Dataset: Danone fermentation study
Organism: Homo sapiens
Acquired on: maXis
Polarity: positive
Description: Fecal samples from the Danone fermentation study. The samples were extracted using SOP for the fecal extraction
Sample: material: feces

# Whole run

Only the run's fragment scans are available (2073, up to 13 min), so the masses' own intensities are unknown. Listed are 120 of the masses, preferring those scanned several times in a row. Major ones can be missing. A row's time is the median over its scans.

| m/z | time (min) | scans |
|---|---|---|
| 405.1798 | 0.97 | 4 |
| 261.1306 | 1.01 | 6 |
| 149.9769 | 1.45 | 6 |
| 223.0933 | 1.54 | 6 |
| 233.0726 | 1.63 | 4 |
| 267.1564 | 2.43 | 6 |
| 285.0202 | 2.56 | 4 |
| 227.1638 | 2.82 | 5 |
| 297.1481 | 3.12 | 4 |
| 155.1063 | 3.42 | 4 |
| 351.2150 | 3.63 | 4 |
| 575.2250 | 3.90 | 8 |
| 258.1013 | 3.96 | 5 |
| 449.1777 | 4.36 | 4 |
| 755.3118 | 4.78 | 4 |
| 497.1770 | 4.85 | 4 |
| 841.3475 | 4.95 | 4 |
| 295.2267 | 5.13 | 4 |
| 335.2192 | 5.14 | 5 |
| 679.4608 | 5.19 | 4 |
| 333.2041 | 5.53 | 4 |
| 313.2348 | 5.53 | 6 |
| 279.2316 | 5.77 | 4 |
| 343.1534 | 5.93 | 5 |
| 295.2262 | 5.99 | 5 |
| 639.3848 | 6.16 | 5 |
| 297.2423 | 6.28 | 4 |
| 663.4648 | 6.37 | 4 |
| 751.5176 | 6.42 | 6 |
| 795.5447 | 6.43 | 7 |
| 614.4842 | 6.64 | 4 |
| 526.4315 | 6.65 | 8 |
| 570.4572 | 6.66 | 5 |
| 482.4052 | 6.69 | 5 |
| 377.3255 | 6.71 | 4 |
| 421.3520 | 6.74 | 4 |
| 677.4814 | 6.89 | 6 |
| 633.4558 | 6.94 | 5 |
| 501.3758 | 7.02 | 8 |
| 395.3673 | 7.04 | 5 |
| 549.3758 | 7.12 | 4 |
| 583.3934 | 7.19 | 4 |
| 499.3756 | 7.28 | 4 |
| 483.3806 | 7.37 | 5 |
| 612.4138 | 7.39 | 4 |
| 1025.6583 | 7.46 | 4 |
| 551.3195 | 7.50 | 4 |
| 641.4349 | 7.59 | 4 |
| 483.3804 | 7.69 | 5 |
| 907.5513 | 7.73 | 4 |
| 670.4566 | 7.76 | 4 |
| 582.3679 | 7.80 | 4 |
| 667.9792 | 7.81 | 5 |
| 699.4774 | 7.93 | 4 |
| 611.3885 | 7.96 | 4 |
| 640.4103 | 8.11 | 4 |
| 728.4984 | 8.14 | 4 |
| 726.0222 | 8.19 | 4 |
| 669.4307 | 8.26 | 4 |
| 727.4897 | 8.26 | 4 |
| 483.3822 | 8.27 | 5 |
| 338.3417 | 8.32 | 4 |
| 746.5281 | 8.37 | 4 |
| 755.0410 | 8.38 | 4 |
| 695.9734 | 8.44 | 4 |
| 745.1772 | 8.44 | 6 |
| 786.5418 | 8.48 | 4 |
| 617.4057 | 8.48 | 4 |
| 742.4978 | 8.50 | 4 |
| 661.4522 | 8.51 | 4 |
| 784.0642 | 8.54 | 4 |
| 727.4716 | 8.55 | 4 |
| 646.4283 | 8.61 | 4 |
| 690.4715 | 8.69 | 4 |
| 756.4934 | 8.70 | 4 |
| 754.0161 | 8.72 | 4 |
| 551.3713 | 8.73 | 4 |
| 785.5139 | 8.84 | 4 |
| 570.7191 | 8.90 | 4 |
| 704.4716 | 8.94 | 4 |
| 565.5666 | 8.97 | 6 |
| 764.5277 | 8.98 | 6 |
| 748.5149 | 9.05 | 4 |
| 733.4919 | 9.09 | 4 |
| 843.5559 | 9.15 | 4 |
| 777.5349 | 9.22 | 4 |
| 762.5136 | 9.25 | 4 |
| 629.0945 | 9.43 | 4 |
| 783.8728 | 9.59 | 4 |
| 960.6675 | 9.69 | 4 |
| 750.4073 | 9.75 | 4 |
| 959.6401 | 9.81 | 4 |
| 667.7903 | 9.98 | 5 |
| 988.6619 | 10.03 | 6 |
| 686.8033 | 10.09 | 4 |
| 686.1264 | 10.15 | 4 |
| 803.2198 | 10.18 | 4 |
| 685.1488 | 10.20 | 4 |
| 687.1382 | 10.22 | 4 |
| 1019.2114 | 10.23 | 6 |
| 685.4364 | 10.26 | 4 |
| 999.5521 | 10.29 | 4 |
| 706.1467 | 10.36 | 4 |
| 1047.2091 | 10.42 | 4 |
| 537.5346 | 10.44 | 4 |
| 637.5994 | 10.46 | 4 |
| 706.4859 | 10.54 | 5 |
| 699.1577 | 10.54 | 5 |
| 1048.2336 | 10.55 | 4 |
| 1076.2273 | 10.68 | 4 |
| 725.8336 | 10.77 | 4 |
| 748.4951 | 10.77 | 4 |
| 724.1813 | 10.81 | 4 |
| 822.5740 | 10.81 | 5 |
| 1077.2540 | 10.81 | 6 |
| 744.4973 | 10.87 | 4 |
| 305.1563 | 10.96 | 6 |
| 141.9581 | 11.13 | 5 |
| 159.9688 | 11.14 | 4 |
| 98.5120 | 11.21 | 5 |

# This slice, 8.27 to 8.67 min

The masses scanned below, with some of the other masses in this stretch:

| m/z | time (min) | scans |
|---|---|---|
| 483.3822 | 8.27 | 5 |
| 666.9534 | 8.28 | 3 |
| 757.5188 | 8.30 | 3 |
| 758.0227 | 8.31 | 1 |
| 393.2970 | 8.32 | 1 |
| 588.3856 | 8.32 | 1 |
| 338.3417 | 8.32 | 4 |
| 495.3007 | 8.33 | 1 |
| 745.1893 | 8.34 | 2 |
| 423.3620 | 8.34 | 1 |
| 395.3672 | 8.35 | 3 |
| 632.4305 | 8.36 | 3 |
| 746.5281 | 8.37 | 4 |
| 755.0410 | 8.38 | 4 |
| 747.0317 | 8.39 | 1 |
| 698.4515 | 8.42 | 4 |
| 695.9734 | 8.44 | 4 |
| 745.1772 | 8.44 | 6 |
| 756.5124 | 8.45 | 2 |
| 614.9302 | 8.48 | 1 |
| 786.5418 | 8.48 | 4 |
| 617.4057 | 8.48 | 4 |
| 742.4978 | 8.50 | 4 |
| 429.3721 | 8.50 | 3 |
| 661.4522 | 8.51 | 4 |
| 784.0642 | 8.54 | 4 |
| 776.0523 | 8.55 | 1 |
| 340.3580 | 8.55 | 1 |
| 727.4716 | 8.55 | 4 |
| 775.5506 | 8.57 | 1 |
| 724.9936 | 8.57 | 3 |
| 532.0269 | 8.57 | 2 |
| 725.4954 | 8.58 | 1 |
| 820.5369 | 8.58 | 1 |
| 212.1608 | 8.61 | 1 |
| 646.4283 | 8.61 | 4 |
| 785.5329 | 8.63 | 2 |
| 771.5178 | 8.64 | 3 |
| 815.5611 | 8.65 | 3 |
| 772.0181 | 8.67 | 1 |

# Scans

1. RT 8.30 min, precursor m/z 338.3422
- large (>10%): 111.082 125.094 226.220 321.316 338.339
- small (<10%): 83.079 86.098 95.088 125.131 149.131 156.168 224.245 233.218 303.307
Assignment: Ion formula probably C22H44NO+.

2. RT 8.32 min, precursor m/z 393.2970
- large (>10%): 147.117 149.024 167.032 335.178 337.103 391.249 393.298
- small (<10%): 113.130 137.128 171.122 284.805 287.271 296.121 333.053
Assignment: Ion formula probably C22H42NaO4+. A better scan would help confirm this.

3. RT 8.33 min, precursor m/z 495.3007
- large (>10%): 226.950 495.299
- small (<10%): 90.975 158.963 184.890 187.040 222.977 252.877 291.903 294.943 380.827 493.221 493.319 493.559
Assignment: Ion formula C29H45NaO3P+; adduct and structure open. Another ion of the same compound would help confirm this.

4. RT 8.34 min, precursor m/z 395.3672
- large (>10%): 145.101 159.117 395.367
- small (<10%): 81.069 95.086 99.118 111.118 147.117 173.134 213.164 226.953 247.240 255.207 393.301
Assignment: Ion formula C29H47+; adduct and structure open.

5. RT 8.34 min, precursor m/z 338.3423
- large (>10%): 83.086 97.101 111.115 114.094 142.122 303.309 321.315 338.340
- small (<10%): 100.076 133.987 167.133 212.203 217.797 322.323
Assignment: Probably FA 22:1 amide, C22H43NO, as [M+H]+.

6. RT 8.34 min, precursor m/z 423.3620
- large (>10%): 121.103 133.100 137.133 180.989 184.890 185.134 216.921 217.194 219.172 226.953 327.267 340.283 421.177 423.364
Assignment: Ion formula probably C30H47O+.

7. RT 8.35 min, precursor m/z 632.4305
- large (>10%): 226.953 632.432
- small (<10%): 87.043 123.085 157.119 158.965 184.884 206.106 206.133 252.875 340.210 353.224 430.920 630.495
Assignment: Low-mass fragments fit 87.043 C4H7O2+.

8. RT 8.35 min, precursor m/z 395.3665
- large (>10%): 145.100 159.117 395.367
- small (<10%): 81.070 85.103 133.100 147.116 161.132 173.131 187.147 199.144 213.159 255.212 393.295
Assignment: Ion formula probably C29H47+. (p = 0.88).
Assigned peaks: 81.070 C6H9+; 145.100 C11H13+; 147.116 C11H15+; 159.117 C12H15+; 161.132 C12H17+; 173.131 C13H17+; 395.367 C29H47+ (precursor)

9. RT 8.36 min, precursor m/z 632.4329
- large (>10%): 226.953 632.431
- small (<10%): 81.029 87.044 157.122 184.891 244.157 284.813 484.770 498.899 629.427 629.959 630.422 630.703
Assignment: Low-mass fragments fit 157.122 C9H17O2+, 87.044 C4H7O2+.

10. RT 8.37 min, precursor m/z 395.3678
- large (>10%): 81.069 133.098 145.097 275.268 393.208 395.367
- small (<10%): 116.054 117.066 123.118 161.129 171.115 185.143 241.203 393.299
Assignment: Ion formula probably C29H47+.

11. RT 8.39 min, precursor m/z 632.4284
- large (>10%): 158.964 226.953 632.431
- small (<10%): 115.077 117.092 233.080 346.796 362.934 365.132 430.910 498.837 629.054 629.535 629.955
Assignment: Ion formula probably C33H63NO8P+. A better scan would help confirm this.

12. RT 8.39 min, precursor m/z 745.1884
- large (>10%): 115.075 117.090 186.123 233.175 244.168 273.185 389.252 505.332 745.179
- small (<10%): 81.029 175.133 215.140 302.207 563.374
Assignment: Candidate ion formulas, none certain: C25H37N4O22+, score 0.10.

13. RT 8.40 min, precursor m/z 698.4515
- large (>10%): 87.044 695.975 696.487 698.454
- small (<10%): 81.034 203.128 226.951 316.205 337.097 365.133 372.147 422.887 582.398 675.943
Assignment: Low-mass fragments fit 87.044 C4H7O2+, 81.034 C5H5O+.

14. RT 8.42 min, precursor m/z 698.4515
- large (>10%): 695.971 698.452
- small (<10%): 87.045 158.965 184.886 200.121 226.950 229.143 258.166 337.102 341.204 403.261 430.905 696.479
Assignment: Low-mass fragments fit 87.045 C4H7O2+.

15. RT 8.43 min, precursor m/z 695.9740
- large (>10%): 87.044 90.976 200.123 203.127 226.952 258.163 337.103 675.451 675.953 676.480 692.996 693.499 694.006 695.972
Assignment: Low-mass fragments fit 87.044 C4H7O2+.

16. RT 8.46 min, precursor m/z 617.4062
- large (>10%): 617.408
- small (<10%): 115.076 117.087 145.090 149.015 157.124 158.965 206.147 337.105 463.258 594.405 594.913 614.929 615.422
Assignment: Ion formula probably C36H57O8+. A better scan would help confirm this.

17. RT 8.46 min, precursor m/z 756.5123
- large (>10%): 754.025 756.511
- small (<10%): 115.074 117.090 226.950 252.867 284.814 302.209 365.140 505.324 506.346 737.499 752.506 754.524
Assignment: Ion formula probably C41H75NO9P+. A better scan would help confirm this.

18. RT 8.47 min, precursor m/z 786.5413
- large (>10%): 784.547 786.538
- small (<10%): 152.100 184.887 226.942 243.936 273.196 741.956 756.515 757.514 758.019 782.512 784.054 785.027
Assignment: Ion formula probably C46H77NO7P+. A better scan would help confirm this.

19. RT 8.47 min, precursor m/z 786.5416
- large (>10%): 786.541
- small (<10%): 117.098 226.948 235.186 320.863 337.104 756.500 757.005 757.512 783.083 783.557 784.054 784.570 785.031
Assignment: Ion formula probably C46H77NO7P+. A better scan would help confirm this.

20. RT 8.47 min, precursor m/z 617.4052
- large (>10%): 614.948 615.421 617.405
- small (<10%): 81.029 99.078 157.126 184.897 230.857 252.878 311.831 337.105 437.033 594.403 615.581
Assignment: Ion formula probably C36H57O8+. A better scan would help confirm this.

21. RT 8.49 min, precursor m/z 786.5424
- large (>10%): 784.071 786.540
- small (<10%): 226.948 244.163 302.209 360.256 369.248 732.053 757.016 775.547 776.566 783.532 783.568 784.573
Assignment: Ion formula probably C46H77NO7P+. A better scan would help confirm this.

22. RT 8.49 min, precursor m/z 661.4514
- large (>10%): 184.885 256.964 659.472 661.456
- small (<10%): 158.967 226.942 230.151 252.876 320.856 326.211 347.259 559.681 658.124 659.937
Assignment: No confident match or formula.

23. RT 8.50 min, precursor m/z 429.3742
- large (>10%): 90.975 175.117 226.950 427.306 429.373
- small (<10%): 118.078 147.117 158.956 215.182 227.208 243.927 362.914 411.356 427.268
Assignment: Ion formula C29H49O2+; adduct and structure open. A better scan would help confirm this.

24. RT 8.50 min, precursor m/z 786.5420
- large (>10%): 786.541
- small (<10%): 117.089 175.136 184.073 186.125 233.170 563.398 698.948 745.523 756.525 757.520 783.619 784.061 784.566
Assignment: Ion formula probably C46H77NO7P+. A better scan would help confirm this.

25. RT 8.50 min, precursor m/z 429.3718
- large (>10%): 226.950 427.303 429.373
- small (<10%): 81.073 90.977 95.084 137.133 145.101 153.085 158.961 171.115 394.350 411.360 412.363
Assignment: Ion formula probably C29H49O2+.

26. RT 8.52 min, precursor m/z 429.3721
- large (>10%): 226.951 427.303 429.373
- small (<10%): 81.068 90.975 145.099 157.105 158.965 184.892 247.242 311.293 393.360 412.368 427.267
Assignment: Ion formula probably C29H49O2+.

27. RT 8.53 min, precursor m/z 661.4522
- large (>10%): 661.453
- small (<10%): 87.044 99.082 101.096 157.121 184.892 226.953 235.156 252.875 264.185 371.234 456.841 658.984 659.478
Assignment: Low-mass fragments fit 101.096 C6H13O+, 87.044 C4H7O2+.

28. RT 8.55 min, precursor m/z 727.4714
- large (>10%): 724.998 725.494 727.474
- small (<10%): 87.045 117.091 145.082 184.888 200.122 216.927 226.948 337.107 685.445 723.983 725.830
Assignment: Low-mass fragments fit 117.091 C6H13O2+, 87.045 C4H7O2+.

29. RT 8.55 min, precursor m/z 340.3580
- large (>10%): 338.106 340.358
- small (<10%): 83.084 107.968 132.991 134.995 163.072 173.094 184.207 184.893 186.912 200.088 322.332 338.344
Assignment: Ion formula probably C22H46NO+. A better scan would help confirm this.

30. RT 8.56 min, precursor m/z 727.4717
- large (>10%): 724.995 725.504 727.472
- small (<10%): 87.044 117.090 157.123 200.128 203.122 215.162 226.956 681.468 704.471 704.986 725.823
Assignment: Low-mass fragments fit 157.123 C9H17O2+, 87.044 C4H7O2+.

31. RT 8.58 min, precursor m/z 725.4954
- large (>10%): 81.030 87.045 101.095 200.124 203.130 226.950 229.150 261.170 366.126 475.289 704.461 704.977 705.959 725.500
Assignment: Low-mass fragments fit 87.045 C4H7O2+.

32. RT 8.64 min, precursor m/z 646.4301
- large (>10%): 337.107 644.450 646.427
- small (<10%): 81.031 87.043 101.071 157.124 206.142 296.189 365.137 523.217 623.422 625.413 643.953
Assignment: Low-mass fragments fit 101.071 C4H9N2O+, 87.043 C4H7O2+.

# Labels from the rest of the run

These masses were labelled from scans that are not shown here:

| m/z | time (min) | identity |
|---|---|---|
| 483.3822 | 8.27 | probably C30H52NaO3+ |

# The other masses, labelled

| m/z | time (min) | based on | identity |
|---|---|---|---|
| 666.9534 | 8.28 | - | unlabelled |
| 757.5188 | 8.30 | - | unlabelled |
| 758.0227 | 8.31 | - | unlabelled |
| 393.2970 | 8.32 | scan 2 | tentatively C22H42NaO4+ |
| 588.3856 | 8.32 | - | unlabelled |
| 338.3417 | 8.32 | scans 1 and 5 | likely FA 22:1 amide, C22H43NO [M+H]+, usually a lab contaminant |
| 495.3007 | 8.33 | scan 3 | probably C29H45NaO3P+ |
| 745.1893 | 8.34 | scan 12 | unlabelled |
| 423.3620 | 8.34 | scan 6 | tentatively C30H47O+ |
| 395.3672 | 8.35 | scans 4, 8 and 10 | probably C29H47+ |
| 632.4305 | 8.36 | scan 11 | tentatively C33H63NO8P+ |
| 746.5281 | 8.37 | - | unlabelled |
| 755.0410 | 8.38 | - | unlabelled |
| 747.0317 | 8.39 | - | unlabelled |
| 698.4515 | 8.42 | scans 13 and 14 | unlabelled |
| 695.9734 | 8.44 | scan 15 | unlabelled |
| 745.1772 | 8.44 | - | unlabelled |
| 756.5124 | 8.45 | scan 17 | tentatively C41H75NO9P+ |
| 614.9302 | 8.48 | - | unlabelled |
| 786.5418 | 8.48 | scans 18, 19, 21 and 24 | tentatively C46H77NO7P+ |
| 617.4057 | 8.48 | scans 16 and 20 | tentatively C36H57O8+ |
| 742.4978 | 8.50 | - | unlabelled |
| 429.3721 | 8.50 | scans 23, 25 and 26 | probably C29H49O2+ |
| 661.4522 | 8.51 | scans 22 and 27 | unlabelled |
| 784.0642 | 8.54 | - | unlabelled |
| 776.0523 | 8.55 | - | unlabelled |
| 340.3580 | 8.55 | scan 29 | tentatively C22H46NO+ |
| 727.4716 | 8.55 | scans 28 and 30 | unlabelled |
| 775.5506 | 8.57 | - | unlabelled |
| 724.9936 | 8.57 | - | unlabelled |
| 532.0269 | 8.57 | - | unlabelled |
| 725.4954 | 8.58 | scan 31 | unlabelled |
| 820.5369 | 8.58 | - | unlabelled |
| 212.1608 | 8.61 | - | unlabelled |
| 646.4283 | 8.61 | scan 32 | unlabelled |
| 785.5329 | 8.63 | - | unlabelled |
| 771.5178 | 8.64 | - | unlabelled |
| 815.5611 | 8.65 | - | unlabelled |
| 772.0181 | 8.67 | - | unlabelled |